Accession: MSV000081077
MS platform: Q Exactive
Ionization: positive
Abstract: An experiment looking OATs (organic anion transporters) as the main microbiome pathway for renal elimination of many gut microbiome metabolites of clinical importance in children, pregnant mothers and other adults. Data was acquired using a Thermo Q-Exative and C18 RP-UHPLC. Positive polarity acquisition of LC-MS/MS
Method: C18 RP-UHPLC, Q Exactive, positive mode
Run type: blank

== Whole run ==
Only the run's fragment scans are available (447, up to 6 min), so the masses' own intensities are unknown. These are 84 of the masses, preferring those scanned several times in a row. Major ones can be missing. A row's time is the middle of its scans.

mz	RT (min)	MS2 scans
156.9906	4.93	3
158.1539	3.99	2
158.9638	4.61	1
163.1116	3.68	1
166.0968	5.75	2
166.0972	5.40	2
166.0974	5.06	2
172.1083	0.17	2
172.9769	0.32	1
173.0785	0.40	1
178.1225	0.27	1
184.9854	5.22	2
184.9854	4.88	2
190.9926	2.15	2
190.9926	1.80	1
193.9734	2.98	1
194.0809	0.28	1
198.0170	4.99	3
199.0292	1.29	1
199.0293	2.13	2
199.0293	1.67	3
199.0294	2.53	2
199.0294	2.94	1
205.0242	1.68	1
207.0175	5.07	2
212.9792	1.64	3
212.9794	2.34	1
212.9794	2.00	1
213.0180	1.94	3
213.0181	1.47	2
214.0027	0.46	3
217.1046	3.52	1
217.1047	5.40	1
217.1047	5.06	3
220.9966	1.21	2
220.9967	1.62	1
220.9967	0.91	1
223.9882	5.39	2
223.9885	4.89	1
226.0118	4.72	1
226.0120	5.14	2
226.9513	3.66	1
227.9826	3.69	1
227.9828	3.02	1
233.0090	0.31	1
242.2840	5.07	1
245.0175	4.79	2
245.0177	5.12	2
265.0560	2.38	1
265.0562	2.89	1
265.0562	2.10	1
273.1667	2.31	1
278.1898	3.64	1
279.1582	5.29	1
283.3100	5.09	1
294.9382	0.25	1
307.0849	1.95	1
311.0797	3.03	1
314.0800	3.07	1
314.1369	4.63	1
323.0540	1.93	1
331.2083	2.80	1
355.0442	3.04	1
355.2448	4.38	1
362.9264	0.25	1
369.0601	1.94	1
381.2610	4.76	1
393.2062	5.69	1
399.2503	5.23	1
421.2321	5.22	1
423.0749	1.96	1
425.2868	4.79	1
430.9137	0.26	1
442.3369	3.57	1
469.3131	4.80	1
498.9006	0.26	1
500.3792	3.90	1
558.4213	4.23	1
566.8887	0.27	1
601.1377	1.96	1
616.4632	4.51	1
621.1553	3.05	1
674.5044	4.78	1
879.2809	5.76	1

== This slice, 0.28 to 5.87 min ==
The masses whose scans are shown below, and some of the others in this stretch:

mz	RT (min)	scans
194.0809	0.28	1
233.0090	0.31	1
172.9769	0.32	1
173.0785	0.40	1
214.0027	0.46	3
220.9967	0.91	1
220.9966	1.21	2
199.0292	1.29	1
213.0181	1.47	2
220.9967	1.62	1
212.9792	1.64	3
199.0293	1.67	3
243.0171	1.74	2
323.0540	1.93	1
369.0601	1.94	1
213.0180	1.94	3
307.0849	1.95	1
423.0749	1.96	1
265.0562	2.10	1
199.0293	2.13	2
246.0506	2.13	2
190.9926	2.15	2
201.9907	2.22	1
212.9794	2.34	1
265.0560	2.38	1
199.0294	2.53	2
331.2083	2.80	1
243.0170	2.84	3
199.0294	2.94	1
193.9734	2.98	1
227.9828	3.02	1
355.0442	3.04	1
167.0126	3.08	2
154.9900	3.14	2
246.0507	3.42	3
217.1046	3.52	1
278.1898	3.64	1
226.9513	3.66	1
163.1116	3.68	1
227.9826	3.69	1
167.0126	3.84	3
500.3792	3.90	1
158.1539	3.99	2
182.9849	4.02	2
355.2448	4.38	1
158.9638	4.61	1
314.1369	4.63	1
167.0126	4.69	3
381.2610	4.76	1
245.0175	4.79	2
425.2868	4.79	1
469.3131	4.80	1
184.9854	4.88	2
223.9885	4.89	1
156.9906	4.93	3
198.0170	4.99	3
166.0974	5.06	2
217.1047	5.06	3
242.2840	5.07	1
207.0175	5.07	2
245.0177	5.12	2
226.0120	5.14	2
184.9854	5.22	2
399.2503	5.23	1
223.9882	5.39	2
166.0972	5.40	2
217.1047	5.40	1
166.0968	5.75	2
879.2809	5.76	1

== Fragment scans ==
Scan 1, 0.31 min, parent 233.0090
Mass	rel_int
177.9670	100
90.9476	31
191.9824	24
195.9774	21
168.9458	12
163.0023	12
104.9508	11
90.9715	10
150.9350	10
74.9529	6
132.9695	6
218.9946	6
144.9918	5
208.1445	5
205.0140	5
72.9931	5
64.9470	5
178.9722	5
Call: Reads as inorganic or metal-containing ion.

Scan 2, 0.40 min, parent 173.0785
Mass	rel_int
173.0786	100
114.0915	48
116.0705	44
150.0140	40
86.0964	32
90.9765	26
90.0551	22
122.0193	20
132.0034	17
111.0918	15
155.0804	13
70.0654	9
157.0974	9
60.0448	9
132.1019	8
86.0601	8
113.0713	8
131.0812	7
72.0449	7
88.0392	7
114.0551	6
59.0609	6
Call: Not annotated.

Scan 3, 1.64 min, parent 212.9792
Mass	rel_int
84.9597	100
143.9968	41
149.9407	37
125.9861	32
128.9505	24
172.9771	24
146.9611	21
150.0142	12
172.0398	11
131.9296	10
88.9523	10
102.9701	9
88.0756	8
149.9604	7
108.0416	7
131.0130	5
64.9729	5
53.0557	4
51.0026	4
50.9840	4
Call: Reads as inorganic or metal-containing ion.

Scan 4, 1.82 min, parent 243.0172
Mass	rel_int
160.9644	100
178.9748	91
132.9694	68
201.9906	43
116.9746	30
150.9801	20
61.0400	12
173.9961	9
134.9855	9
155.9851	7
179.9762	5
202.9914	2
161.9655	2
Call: Reads as inorganic or metal-containing ion.

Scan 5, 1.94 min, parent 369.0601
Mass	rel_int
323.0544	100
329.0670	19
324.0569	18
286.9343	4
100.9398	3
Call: Best ion formula, uncertain: C19H13O8+.
Annotated peaks:
  323.0544 = C18H11O6+ loss of CH2O2

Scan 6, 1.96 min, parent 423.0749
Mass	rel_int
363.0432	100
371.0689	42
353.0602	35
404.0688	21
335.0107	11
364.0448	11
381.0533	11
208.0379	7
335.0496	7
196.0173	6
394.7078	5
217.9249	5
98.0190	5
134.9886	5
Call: Ranked ion formulas (unconfirmed): C20H15N4O5S+ 0.12.

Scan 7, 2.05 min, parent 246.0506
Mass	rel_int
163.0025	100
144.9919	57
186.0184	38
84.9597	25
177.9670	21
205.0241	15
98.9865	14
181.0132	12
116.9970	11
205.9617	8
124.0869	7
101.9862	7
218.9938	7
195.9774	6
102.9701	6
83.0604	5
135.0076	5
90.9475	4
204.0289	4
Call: No confident match or formula.

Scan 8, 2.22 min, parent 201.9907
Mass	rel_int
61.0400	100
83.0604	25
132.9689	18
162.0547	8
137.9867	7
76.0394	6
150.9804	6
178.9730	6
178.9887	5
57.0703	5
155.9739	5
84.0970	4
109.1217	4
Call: Unknown.

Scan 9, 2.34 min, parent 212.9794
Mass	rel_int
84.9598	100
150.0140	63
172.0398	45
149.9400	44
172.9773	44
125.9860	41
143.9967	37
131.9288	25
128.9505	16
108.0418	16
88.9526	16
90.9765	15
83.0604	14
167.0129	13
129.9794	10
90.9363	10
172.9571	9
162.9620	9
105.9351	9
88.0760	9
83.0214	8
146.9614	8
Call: Reads as inorganic or metal-containing ion. This scan alone may not settle the call.

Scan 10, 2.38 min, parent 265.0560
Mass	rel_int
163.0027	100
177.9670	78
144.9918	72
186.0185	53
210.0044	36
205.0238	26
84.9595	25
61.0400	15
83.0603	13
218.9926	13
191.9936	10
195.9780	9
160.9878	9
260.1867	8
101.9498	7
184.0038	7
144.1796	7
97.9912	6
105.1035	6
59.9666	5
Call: Ranked ion formulas (unconfirmed): C6H15N2NaO6P+ 0.13.

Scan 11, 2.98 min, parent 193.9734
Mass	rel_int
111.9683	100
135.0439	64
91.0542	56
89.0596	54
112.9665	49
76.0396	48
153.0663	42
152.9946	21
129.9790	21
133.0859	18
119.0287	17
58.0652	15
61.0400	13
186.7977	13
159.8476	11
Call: Unknown.

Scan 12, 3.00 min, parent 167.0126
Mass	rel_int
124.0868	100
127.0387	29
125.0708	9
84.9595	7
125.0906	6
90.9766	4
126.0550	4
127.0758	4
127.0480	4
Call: Likely iron adduct ion: FeC5H12ONa+. This scan alone may not settle the call.

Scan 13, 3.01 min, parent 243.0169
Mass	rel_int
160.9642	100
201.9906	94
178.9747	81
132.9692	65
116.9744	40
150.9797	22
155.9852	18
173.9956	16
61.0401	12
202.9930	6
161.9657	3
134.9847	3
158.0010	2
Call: Reads as inorganic or metal-containing ion.

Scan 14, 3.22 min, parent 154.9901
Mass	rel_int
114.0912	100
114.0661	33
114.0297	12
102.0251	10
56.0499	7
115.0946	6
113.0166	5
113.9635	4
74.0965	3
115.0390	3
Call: Not annotated.

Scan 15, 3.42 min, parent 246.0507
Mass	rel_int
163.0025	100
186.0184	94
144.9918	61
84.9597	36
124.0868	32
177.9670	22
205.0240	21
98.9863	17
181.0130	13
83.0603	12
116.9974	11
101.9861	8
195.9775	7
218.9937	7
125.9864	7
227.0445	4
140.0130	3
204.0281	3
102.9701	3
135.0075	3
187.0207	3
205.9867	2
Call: Unassigned.

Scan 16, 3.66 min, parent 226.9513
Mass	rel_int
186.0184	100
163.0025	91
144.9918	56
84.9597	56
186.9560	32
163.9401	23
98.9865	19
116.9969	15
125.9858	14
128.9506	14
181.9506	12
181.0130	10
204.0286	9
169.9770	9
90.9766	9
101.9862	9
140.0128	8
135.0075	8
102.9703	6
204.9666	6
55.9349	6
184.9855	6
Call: Reads as salt cluster ion.

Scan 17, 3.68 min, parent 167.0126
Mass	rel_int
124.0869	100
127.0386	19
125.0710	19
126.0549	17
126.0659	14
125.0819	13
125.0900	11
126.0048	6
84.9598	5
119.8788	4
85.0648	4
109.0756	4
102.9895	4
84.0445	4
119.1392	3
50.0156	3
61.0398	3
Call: Likely iron adduct ion: FeC5H12ONa+. This scan alone may not settle the call.

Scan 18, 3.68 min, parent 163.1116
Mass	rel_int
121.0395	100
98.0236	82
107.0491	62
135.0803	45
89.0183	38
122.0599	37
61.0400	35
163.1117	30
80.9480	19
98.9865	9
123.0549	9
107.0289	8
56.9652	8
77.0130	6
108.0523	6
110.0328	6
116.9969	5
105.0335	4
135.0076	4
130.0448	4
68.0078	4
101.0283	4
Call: Best ion formula, uncertain: C11H15O+. Much of the strong signal is not assigned to this ion.

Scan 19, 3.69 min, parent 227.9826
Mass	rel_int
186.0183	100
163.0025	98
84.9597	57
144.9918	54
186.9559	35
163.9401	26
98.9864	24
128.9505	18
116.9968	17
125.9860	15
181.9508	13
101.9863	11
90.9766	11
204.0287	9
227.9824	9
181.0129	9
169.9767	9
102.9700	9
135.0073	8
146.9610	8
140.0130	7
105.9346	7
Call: Reads as inorganic or metal-containing ion.

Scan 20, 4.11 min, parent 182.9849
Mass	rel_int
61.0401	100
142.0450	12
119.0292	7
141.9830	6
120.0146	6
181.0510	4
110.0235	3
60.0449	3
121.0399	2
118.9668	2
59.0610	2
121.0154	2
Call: Reads as inorganic or metal-containing ion. This scan alone may not settle the call.

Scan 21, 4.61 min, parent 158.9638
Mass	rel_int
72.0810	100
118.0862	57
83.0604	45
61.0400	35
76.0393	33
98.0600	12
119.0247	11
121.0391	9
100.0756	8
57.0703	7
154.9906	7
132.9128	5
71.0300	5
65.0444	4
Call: No confident match or formula.

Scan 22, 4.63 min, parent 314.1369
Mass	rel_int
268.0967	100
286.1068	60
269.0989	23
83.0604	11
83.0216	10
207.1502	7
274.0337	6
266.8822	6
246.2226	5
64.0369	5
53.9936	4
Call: [M+H]+ of C18H19NO4, probably Coumarin 314, CCOC(=O)c1cc2cc3c4c(c2oc1=O)CCCN4CCC3. Class: Coumarins and derivatives.
Ranked candidates for C18H19NO4 [M+H]+:
  Coumarin 314, CCOC(=O)c1cc2cc3c4c(c2oc1=O)CCCN4CCC3, p=0.84
  something else, p=0.16
Annotated peaks:
  268.0967 = C16H14NO3+ loss of C2H6O
  286.1068 = C16H16NO4+ loss of C2H4

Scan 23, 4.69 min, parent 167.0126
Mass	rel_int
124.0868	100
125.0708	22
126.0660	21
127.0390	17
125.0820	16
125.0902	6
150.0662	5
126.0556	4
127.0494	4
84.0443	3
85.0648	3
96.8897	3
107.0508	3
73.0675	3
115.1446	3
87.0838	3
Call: No confident match or formula.

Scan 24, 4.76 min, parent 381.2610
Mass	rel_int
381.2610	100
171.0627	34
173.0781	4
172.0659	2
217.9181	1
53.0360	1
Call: Best ion formula, uncertain: C20H38NaO5+.
Annotated peaks:
  171.0627 = C6H12NaO4+
  173.0781 = C6H14NaO4+
  381.2610 = C20H38NaO5+ precursor

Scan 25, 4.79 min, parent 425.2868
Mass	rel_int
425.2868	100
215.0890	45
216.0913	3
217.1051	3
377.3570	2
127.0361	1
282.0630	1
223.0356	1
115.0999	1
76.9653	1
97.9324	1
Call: Likely formula C22H42O6 ([M+Na]+, ion C22H42NaO6+).
Annotated peaks:
  215.0890 = C8H16NaO5+
  217.1051 = C8H18NaO5+
  425.2868 = C22H42NaO6+ precursor

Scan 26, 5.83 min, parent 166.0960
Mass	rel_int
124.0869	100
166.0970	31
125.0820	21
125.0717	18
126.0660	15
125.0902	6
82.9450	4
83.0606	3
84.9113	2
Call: Likely formula C8H11N3O ([M+H]+, ion C8H12N3O+).
Ranked candidates for C8H11N3O [M+H]+:
  CC(=O)Nc1ccc(C)c(N)n1 (in silico), p=0.08
  CC(=O)Nc1cc(C)cc(N)n1 (in silico), p=0.04
  CC(=O)Nc1nc(N)ccc1C (in silico), p=0.03
  something else, p=0.85
Annotated peaks:
  124.0869 = C6H10N3+ loss of C2H2O
  125.0717 = C6H9N2O+ loss of C2H3N
  126.0660 = C5H8N3O+ loss of C3H4
  166.0970 = C8H12N3O+ precursor

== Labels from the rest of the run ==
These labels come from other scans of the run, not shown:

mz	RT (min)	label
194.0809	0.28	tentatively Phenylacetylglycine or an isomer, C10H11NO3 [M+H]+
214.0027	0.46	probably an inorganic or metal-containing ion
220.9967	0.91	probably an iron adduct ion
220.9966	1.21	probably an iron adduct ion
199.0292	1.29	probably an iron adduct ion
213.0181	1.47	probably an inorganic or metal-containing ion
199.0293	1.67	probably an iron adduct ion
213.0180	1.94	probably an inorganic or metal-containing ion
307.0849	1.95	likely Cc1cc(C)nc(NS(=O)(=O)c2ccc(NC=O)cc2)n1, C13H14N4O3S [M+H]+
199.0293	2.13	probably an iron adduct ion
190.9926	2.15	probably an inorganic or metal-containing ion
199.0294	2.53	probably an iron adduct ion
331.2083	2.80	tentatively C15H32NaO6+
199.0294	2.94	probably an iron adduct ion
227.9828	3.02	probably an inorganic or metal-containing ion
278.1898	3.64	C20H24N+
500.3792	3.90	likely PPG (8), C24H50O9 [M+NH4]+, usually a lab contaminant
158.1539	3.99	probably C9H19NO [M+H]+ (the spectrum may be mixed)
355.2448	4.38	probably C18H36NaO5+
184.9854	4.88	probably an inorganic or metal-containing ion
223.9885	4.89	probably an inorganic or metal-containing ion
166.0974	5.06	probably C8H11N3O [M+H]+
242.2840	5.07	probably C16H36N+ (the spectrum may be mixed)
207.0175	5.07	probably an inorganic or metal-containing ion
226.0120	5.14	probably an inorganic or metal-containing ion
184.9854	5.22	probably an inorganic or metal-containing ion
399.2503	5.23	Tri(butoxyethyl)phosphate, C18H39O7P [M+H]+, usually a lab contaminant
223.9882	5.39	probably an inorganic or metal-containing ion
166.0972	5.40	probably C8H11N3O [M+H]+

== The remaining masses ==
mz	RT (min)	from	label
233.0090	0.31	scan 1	probably an inorganic or metal-containing ion
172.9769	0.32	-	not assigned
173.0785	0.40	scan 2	not assigned
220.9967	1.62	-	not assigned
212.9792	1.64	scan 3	probably an inorganic or metal-containing ion
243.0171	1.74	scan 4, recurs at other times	probably an inorganic or metal-containing ion (perhaps background, or a peak's tail)
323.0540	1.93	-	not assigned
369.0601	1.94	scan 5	tentatively C19H13O8+
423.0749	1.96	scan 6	not assigned
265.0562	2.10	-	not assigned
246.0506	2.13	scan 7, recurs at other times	not assigned (perhaps background, or a peak's tail)
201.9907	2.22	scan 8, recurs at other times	not assigned (perhaps background, or a peak's tail)
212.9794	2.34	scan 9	probably an inorganic or metal-containing ion
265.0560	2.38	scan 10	not assigned
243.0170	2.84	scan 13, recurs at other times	probably an inorganic or metal-containing ion (perhaps background, or a peak's tail)
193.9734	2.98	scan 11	not assigned
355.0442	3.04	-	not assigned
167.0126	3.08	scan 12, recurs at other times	probably an iron adduct ion (perhaps background, or a peak's tail)
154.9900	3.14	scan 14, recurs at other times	not assigned (perhaps background, or a peak's tail)
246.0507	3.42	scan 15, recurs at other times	not assigned (perhaps background, or a peak's tail)
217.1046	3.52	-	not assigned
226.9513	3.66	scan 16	probably a salt cluster ion
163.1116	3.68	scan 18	tentatively C11H15O+ (the spectrum may be mixed)
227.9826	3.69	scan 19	probably an inorganic or metal-containing ion
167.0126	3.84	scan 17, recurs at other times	probably an iron adduct ion (perhaps background, or a peak's tail)
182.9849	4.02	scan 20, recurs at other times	probably an inorganic or metal-containing ion (perhaps background, or a peak's tail)
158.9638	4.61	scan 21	not assigned
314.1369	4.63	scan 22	likely Coumarin 314, C18H19NO4 [M+H]+, usually a lab contaminant
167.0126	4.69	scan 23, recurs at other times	not assigned (perhaps background, or a peak's tail)
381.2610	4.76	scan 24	tentatively C20H38NaO5+
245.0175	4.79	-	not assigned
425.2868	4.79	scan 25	probably C22H42O6 [M+Na]+
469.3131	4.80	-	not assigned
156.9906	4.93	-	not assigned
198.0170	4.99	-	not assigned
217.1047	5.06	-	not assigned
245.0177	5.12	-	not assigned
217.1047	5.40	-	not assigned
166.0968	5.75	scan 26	probably C8H11N3O [M+H]+
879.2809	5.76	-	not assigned